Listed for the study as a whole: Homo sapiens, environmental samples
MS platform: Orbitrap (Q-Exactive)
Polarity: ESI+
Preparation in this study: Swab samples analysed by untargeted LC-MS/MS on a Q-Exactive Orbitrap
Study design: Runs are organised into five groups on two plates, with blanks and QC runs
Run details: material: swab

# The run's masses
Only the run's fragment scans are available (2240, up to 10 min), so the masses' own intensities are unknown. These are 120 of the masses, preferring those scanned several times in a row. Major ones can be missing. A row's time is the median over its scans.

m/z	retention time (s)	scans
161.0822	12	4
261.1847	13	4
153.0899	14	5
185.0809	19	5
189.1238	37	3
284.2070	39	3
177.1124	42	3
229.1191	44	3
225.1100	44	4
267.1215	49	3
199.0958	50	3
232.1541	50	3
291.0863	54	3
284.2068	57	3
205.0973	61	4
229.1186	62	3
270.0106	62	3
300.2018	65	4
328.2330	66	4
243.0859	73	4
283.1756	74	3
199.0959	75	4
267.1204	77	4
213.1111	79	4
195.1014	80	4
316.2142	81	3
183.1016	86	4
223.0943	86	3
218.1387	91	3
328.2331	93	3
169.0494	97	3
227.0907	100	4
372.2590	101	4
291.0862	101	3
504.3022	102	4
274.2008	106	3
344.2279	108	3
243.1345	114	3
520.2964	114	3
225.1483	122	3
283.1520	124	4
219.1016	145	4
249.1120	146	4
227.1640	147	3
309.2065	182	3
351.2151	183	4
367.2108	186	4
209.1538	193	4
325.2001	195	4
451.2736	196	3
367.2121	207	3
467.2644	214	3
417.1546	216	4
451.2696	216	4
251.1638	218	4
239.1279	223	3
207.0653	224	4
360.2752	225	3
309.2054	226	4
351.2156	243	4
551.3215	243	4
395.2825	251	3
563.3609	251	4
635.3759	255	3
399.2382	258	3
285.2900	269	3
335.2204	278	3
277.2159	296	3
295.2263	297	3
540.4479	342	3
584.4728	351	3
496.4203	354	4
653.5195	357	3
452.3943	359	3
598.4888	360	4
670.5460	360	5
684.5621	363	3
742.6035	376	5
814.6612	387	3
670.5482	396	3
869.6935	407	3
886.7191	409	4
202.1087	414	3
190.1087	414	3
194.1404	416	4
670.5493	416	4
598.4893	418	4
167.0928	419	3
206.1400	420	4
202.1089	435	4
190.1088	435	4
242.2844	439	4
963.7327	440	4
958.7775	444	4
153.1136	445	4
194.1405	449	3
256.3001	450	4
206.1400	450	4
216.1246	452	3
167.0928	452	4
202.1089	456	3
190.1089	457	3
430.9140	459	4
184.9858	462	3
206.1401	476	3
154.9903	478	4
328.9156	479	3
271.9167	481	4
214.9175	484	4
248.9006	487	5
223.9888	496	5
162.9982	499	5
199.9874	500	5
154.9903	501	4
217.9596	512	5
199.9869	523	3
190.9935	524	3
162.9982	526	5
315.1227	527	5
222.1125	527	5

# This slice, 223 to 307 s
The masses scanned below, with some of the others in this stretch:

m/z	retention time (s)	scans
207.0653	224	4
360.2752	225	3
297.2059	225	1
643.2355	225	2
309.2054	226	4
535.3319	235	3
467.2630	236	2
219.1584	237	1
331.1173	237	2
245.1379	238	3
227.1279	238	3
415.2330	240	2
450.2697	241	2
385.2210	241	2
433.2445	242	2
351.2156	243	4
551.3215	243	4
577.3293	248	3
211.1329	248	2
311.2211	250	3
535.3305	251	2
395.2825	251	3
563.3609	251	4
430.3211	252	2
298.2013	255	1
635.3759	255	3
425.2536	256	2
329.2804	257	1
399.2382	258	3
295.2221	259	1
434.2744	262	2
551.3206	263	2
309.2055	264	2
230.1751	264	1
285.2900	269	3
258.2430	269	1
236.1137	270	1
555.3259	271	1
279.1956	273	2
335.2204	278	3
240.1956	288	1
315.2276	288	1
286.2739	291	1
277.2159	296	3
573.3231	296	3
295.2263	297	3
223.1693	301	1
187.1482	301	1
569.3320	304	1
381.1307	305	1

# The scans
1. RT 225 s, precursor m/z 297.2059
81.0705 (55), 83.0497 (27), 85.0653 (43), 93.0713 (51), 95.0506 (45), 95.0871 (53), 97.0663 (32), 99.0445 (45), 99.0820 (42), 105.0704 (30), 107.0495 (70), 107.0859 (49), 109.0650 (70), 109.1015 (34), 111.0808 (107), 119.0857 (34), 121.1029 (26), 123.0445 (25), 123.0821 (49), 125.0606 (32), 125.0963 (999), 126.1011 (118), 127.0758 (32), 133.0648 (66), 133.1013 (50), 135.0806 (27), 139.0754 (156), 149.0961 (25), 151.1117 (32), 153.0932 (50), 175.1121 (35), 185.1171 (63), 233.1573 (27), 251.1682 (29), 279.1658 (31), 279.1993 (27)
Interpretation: Best ion formula, uncertain: C17H29O4+. (p = 0.81).
Fragment ions:
185.1171: C10H17O3+ loss of C7H12O
139.0754: C8H11O2+ loss of C9H18O2
133.1013: C10H13+ loss of C7H16O4
133.0648: C9H9O+
125.0963: C8H13O+ loss of C9H16O3
111.0808: C7H11O+ loss of C10H18O3
109.0650: C7H9O+ loss of C10H20O3
107.0859: C8H11+ loss of C9H18O4
107.0495: C7H7O+ loss of C10H22O3
99.0445: C5H7O2+ loss of C12H22O2
85.0653: C5H9O+
81.0705: C6H9+

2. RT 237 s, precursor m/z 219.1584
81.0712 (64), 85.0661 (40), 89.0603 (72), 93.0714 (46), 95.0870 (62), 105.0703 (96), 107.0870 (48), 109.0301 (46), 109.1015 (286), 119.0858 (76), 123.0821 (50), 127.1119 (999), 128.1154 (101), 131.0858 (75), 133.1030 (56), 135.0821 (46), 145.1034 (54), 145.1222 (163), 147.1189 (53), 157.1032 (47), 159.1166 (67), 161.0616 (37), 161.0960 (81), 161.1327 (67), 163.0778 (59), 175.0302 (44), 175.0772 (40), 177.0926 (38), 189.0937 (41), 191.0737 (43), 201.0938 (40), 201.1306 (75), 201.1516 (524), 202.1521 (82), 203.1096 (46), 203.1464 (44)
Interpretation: Ion formula C11H23O4+; adduct and structure open. This ion alone may not settle the call. (p = 0.94).
Fragment ions:
145.1222: C8H17O2+ loss of C3H6O2
131.0858: C10H11+
127.1119: C8H15O+ loss of C3H8O3
119.0858: C9H11+
109.1015: C8H13+
105.0703: C8H9+
89.0603: C4H9O2+ loss of C7H14O2

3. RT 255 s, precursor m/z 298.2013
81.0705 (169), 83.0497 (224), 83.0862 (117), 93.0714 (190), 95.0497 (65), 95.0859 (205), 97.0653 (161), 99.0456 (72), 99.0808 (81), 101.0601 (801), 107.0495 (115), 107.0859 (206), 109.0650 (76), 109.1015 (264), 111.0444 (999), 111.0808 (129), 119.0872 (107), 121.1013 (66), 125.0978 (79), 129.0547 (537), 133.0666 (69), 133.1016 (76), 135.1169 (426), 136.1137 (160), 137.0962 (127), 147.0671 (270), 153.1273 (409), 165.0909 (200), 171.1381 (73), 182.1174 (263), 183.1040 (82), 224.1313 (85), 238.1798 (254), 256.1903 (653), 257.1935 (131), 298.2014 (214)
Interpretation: Best ion formula, uncertain: C16H28NO4+. (p = 0.88).
Fragment ions:
298.2014: C16H28NO4+ (precursor)
256.1903: C14H26NO3+ loss of C2H2O
238.1798: C14H24NO2+ loss of C2H4O2
182.1174: C10H16NO2+ loss of C6H12O2
171.1381: C10H19O2+ loss of C6H9NO2
165.0909: C10H13O2+ loss of C6H15NO2
153.1273: C10H17O+ loss of C6H11NO3
137.0962: C9H13O+ loss of C7H15NO3
135.1169: C10H15+ loss of C6H13NO4
133.1016: C10H13+ loss of C6H15NO4
129.0547: C6H9O3+ loss of C10H19NO
121.1013: C9H13+ loss of C7H15NO4
111.0808: C7H11O+ loss of C9H17NO3
111.0444: C6H7O2+ loss of C10H21NO2
109.1015: C8H13+ loss of C8H15NO4
109.0650: C7H9O+ loss of C9H19NO3
107.0859: C8H11+ loss of C8H17NO4
107.0495: C7H7O+ loss of C9H21NO3
101.0601: C5H9O2+ loss of C11H19NO2
99.0808: C6H11O+ loss of C10H17NO3
97.0653: C6H9O+
95.0859: C7H11+
95.0497: C6H7O+
83.0862: C6H11+
83.0497: C5H7O+
81.0705: C6H9+

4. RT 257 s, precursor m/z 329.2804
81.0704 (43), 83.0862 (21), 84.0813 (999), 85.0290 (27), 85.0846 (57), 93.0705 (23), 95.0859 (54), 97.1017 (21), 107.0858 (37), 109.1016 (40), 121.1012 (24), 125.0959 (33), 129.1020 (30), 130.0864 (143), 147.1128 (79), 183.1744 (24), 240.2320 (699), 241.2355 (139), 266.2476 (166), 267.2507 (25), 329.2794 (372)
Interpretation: Ion C18H37N2O3+, likely [M+H]+ of C18H36N2O3; structure open. (p = 0.89). Likely class: Carboxylic acids and derivatives.
Ranked candidates for C18H36N2O3 [M+H]+:
Lauroyl Lysine, CCCCCCCCCCCC(=O)NCCCCC(N)C(=O)O: 0.26
Lys-C12:0, CCCCCCCCCCCC(=O)NC(CCCCN)C(=O)O: 0.08
not listed: 0.66
Fragment ions:
329.2794: C18H37N2O3+ (precursor)
266.2476: C17H32NO+ loss of CH5NO2
240.2320: C15H30NO+ loss of C3H7NO2
147.1128: C6H15N2O2+ loss of C12H22O
130.0864: C6H12NO2+ loss of C12H25NO
95.0859: C7H11+
84.0813: C5H10N+
81.0704: C6H9+

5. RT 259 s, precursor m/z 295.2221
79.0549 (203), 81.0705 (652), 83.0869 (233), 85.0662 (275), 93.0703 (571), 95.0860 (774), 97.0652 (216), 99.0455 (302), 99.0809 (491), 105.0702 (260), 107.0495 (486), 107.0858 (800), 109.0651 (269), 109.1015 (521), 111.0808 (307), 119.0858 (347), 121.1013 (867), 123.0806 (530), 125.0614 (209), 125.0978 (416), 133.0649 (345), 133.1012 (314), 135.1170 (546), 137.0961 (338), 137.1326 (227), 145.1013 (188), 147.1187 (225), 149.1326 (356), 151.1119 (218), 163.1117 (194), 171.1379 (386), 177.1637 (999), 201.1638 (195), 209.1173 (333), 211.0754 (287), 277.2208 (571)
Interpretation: Low-mass fragments fit 149.1326 C11H17+, 137.1326 C10H17+, 135.1170 C10H15+, 133.1012 C10H13+, 121.1013 C9H13+, 119.0858 C9H11+, 109.1015 C8H13+, 107.0858 C8H11+, 105.0702 C8H9+, 95.0860 C7H11+, 93.0703 C7H9+, 81.0705 C6H9+, 79.0549 C6H7+.

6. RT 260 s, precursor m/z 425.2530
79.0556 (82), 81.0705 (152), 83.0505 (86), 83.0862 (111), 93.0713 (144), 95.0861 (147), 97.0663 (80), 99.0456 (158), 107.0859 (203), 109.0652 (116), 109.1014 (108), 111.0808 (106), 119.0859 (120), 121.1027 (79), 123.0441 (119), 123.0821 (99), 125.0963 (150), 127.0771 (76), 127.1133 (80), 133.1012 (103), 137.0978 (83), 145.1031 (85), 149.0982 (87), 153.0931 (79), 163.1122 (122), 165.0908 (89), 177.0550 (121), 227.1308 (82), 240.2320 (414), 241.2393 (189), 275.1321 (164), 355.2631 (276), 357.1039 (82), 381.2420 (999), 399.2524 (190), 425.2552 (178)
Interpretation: Best ion formula, uncertain: C23H37O7+. This scan alone may not settle the call. Much of the strong signal is not assigned to this ion.

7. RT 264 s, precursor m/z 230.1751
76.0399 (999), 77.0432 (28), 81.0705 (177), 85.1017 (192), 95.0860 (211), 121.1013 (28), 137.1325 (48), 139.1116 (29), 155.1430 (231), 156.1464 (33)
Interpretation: C12H23NO3, [M+H]+: Gly-C10:0 or an isomer (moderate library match). C(CCCCCCCC)C(=O)NCC(=O)O. Belongs to Organic acids and derivatives / Carboxylic acids and derivatives.
Fragment ions:
155.1430: C10H19O+ loss of C2H5NO2
137.1325: C10H17+ loss of C2H7NO3
95.0860: C7H11+ loss of C5H13NO3
85.1017: C6H13+ loss of C6H11NO3
81.0705: C6H9+ loss of C6H15NO3
76.0399: C2H6NO2+ loss of C10H18O

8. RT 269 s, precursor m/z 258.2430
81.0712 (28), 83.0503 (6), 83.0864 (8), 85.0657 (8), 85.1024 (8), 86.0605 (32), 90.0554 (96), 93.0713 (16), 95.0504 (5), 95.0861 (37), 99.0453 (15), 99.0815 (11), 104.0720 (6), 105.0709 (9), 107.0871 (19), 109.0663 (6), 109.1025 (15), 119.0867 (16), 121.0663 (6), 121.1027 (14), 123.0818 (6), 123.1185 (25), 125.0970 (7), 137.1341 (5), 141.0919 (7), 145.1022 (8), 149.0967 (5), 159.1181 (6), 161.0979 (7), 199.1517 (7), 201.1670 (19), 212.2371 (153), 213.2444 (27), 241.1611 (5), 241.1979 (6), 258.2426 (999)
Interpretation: Ion C15H32NO2+, likely [M+H]+ of C15H31NO2; structure open. (p = 0.98).
Fragment ions:
258.2426: C15H32NO2+ (precursor)
212.2371: C14H30N+ loss of CH2O2
141.0919: C8H13O2+
125.0970: C8H13O+
105.0709: C8H9+
99.0815: C6H11O+ loss of C9H21NO
95.0861: C7H11+
90.0554: C3H8NO2+ loss of C12H24
86.0605: C4H8NO+ loss of C11H24O
85.0657: C5H9O+ loss of C10H23NO
83.0864: C6H11+ loss of C9H21NO2

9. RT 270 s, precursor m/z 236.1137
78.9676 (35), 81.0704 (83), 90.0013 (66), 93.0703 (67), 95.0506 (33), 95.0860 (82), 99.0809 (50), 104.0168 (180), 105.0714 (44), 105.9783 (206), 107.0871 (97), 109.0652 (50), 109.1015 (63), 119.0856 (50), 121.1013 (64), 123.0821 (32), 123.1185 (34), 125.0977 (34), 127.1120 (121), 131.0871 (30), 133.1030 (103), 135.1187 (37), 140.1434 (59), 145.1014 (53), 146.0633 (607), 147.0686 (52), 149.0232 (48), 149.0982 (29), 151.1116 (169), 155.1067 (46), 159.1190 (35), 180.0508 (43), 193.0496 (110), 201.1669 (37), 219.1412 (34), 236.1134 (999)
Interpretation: Formula candidates: C10H22NOS2+ 0.57. If right, neutral C10H21NOS2, [M+H]+. Under C10H22NOS2+: fragment formulas: 180.0508 C6H14NOS2+, 146.0633 C6H12NOS+, 140.1434 C9H18N+, 127.1120 C8H15O+, 121.1013 C9H13+, 119.0856 C9H11+, 109.1015 C8H13+, 109.0652 C7H9O+, 105.9783 C2H4NS2+, 104.0168 C3H6NOS+, 99.0809 C6H11O+, 95.0860 C7H11+, 93.0703 C7H9+, 90.0013 C2H4NOS+, 81.0704 C6H9+, 78.9676 CH3S2+.

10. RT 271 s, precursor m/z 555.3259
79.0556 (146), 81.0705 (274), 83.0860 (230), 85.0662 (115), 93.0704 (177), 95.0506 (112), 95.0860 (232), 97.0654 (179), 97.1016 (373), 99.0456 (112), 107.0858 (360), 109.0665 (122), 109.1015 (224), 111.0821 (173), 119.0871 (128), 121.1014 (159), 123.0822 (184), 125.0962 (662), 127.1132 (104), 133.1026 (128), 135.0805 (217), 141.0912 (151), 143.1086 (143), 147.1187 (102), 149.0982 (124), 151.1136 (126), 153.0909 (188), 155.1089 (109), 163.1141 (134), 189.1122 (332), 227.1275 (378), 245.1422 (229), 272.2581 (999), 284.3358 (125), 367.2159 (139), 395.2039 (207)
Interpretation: Low-mass fragments fit 141.0912 C8H13O2+, 135.0805 C9H11O+, 125.0962 C8H13O+, 121.1014 C9H13+, 109.1015 C8H13+, 107.0858 C8H11+, 97.1016 C7H13+, 97.0654 C6H9O+, 95.0860 C7H11+, 93.0704 C7H9+, 83.0860 C6H11+, 81.0705 C6H9+.

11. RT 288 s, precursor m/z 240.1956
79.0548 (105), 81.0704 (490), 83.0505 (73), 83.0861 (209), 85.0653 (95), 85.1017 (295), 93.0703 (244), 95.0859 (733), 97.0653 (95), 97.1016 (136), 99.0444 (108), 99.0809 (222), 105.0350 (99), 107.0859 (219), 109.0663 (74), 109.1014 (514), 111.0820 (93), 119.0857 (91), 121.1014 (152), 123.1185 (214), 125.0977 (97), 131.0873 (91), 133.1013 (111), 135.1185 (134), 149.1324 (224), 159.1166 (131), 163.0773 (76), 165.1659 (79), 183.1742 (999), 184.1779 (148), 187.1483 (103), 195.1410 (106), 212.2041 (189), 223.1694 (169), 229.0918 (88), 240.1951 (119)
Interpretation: Ion formula C14H26NO2+; adduct and structure open. (p = 0.96).
Fragment ions:
240.1951: C14H26NO2+ (precursor)
223.1694: C14H23O2+ loss of NH3
187.1483: C14H19+ loss of 2 H2O + NH3
183.1742: C12H23O+ loss of C2H3NO
159.1166: C12H15+
149.1324: C11H17+ loss of C3H9NO2
121.1014: C9H13+ loss of C5H13NO2
119.0857: C9H11+
109.1014: C8H13+ loss of C6H13NO2
107.0859: C8H11+ loss of C6H15NO2
99.0809: C6H11O+ loss of C8H15NO
99.0444: C5H7O2+ loss of C9H19N
97.1016: C7H13+ loss of C7H13NO2
97.0653: C6H9O+ loss of C8H17NO
95.0859: C7H11+ loss of C7H15NO2
93.0703: C7H9+ loss of C7H17NO2
85.1017: C6H13+ loss of C8H13NO2
85.0653: C5H9O+ loss of C9H17NO
83.0861: C6H11+ loss of C8H15NO2
81.0704: C6H9+ loss of C8H17NO2
79.0548: C6H7+ loss of C8H19NO2

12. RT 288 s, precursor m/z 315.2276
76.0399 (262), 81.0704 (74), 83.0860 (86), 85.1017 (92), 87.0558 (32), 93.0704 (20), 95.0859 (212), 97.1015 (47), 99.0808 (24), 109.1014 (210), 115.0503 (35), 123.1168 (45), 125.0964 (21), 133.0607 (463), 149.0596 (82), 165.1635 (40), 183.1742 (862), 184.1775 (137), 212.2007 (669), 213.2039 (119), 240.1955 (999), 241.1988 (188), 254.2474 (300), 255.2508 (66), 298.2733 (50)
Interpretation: Ion C16H31N2O4+, likely [M+H]+ of C16H30N2O4; structure open. (p = 0.98). Likely class: Carboxylic acids and derivatives.
Ranked candidates for C16H30N2O4 [M+H]+:
2-[[2-(dodecanoylamino)acetyl]amino]acetic acid, CCCCCCCCCCCC(=O)NCC(=O)NCC(=O)O: 0.44
not listed: 0.56
Fragment ions:
240.1955: C14H26NO2+ loss of C2H5NO2
212.2007: C13H26NO+ loss of C3H5NO3
183.1742: C12H23O+ loss of C4H8N2O3
149.0596: C9H9O2+
133.0607: C4H9N2O3+ loss of C12H22O
123.1168: C9H15+ loss of C7H16N2O4
109.1014: C8H13+
97.1015: C7H13+
95.0859: C7H11+
85.1017: C6H13+
83.0860: C6H11+
81.0704: C6H9+
76.0399: C2H6NO2+

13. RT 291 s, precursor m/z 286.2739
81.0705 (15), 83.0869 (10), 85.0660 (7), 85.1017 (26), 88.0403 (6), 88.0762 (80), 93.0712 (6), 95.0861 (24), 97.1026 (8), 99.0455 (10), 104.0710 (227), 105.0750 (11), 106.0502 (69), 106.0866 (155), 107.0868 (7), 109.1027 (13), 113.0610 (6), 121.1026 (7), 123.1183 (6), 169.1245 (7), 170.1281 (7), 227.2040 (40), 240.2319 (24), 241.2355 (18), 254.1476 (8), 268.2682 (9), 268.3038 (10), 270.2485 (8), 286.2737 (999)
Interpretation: Ion formula C17H36NO2+; adduct and structure open. (p = 0.99).
Fragment ions:
286.2737: C17H36NO2+ (precursor)
240.2319: C15H30NO+ loss of C2H6O
106.0866: C4H12NO2+ loss of C13H24
104.0710: C4H10NO2+ loss of C13H26
95.0861: C7H11+
88.0762: C4H10NO+ loss of C13H26O
85.1017: C6H13+
81.0705: C6H9+

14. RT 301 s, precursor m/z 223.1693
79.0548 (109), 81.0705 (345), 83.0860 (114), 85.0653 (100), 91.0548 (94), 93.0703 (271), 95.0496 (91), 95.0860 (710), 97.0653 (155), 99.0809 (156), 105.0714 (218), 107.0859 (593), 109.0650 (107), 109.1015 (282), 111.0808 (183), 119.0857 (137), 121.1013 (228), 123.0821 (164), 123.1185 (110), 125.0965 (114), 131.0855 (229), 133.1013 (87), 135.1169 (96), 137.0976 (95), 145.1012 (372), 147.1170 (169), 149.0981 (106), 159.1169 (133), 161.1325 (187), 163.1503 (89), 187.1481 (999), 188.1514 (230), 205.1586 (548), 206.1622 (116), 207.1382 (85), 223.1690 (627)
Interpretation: Ion C14H23O2+, likely [M+H]+ of C14H22O2; structure open. (p = 0.74).
Fragment ions:
223.1690: C14H23O2+ (precursor)
207.1382: C13H19O2+ loss of CH4
205.1586: C14H21O+ loss of H2O
187.1481: C14H19+ loss of 2 H2O
161.1325: C12H17+ loss of C2H6O2
159.1169: C12H15+
147.1170: C11H15+ loss of C3H8O2
145.1012: C11H13+
135.1169: C10H15+ loss of C4H8O2
133.1013: C10H13+ loss of C4H10O2
125.0965: C8H13O+ loss of C6H10O
121.1013: C9H13+ loss of C5H10O2
119.0857: C9H11+ loss of C5H12O2
111.0808: C7H11O+ loss of C7H12O
109.1015: C8H13+ loss of C6H10O2
109.0650: C7H9O+ loss of C7H14O
107.0859: C8H11+ loss of C6H12O2
99.0809: C6H11O+ loss of C8H12O
97.0653: C6H9O+ loss of C8H14O
95.0860: C7H11+ loss of C7H12O2
95.0496: C6H7O+ loss of C8H16O
93.0703: C7H9+ loss of C7H14O2
91.0548: C7H7+ loss of C7H16O2
85.0653: C5H9O+ loss of C9H14O
83.0860: C6H11+ loss of C8H12O2
81.0705: C6H9+ loss of C8H14O2
79.0548: C6H7+ loss of C8H16O2

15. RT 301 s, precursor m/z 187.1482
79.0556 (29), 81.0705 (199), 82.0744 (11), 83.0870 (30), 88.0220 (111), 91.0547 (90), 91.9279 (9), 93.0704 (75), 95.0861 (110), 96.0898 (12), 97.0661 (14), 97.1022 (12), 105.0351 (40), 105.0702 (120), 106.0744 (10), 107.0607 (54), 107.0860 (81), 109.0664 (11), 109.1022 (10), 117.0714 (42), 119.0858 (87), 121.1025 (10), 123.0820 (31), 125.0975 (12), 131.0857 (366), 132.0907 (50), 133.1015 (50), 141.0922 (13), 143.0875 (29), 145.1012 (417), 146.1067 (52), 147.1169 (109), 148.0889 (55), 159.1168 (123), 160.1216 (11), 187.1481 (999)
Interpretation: Appears at about the same time as scan 14, and together they fit one molecule, C14H22O2, as [M+H]+ there and [M+H-2H2O]+ here. So this ion is probably C14H19+.
Fragment ions:
187.1481: C14H19+ (precursor)
159.1168: C12H15+ loss of C2H4
147.1169: C11H15+ loss of C3H4
145.1012: C11H13+ loss of C3H6
133.1015: C10H13+ loss of C4H6
131.0857: C10H11+ loss of C4H8
119.0858: C9H11+ loss of C5H8
107.0860: C8H11+ loss of C6H8
105.0702: C8H9+ loss of C6H10
95.0861: C7H11+ loss of C7H8
93.0704: C7H9+ loss of C7H10
91.0547: C7H7+ loss of C7H12
81.0705: C6H9+ loss of C8H10

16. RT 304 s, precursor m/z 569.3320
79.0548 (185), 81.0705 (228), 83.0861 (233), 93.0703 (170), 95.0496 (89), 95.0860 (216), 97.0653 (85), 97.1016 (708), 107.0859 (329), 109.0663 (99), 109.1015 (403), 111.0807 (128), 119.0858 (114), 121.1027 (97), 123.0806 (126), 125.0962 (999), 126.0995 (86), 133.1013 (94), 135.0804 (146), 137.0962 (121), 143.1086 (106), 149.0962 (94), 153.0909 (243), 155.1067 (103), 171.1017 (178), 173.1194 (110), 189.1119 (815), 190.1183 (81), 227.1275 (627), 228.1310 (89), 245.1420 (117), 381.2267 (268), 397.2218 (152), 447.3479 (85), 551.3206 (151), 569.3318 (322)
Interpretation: Level 4: C30H49O10+.
Fragment ions:
569.3318: C30H49O10+ (precursor)
551.3206: C30H47O9+ loss of H2O
447.3479: C28H47O4+ loss of C2H2O6
397.2218: C21H33O7+ loss of C9H16O3
381.2267: C21H33O6+ loss of C9H16O4
227.1275: C12H19O4+
189.1119: C9H17O4+
171.1017: C9H15O3+
155.1067: C9H15O2+
153.0909: C9H13O2+
149.0962: C10H13O+
137.0962: C9H13O+
135.0804: C9H11O+
133.1013: C10H13+
125.0962: C8H13O+
123.0806: C8H11O+
119.0858: C9H11+
111.0807: C7H11O+
109.1015: C8H13+
107.0859: C8H11+
97.1016: C7H13+
97.0653: C6H9O+
95.0860: C7H11+
95.0496: C6H7O+
93.0703: C7H9+
83.0861: C6H11+
81.0705: C6H9+
79.0548: C6H7+

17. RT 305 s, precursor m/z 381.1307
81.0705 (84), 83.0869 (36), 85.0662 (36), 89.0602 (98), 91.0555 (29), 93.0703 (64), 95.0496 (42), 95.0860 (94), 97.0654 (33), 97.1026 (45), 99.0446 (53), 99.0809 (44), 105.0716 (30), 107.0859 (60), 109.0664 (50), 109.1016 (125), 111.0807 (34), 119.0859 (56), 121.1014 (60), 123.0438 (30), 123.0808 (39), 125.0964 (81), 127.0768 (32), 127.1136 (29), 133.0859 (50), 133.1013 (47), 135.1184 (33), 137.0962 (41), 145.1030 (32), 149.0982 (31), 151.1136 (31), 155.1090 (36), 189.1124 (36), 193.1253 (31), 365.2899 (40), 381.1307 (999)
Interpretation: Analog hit: Gibberellin A4&A7 | C=C1CC23CC1CCC2C12C=CC(O)C(C)(C(=O)O1)C2C3C(=O)O | [M+Na]+ | delta +27.9949 | +CO. Likely C20H22O6, observed as [M+Na]+. Treat the relationship as a lead only.
Fragment ions:
381.1307: C20H22NaO6+ (precursor)
137.0962: C9H13O+
133.1013: C10H13+
125.0964: C8H13O+
123.0808: C8H11O+
123.0438: C7H7O2+
121.1014: C9H13+
119.0859: C9H11+
111.0807: C7H11O+
109.1016: C8H13+
107.0859: C8H11+
99.0809: C6H11O+
99.0446: C5H7O2+
97.0654: C6H9O+
95.0860: C7H11+
95.0496: C6H7O+
93.0703: C7H9+
89.0602: C4H9O2+
81.0705: C6H9+

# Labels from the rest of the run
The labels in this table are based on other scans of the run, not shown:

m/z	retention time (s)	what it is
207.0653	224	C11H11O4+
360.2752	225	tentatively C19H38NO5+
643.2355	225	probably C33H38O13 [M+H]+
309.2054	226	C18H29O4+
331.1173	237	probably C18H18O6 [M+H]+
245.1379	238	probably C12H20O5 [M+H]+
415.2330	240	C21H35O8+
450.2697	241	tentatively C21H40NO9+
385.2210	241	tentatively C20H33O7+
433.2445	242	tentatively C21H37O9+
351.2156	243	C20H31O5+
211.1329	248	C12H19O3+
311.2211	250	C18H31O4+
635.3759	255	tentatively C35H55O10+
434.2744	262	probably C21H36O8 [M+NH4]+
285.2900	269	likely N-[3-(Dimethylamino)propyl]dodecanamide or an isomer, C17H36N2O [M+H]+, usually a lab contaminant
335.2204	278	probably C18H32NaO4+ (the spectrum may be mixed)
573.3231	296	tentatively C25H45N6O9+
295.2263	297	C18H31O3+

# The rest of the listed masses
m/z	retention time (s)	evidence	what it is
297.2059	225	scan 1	tentatively C17H29O4+
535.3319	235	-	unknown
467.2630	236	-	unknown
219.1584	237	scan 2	probably C11H23O4+
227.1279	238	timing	probably [M+H-H2O]+ of the molecule that gives 245.1379 (C12H20O5)
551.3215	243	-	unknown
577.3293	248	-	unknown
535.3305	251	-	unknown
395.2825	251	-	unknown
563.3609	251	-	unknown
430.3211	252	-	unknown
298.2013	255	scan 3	tentatively C16H28NO4+
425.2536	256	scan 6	tentatively C23H37O7+ (the spectrum may be mixed)
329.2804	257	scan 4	probably C18H36N2O3 [M+H]+
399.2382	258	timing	probably [M+H-H2O]+ of the molecule that gives 434.2744 (C21H36O8)
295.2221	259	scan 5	unknown
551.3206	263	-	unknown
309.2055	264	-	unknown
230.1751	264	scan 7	tentatively Gly-C10:0 or an isomer, C12H23NO3 [M+H]+
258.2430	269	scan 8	probably C15H31NO2 [M+H]+
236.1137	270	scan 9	unknown
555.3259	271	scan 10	unknown
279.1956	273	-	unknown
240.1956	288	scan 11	C14H26NO2+
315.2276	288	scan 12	probably C16H30N2O4 [M+H]+
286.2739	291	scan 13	C17H36NO2+
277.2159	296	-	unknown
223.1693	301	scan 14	probably C14H22O2 [M+H]+
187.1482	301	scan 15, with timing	probably [M+H-2H2O]+ of the molecule that gives 223.1693 (C14H22O2)
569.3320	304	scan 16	C30H49O10+
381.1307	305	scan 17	probably C20H22O6 [M+Na]+

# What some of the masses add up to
- At 238 s, 2 masses probably come from one molecule, C12H20O5: 245.1379 [M+H]+ and 227.1279 [M+H-H2O]+.
- At 262 s, 2 masses probably come from one molecule, C21H36O8: 434.2744 [M+NH4]+ and 399.2382 [M+H-H2O]+.
- At 301 s, 2 masses probably come from one molecule, C14H22O2: 223.1693 [M+H]+ and 187.1482 [M+H-2H2O]+.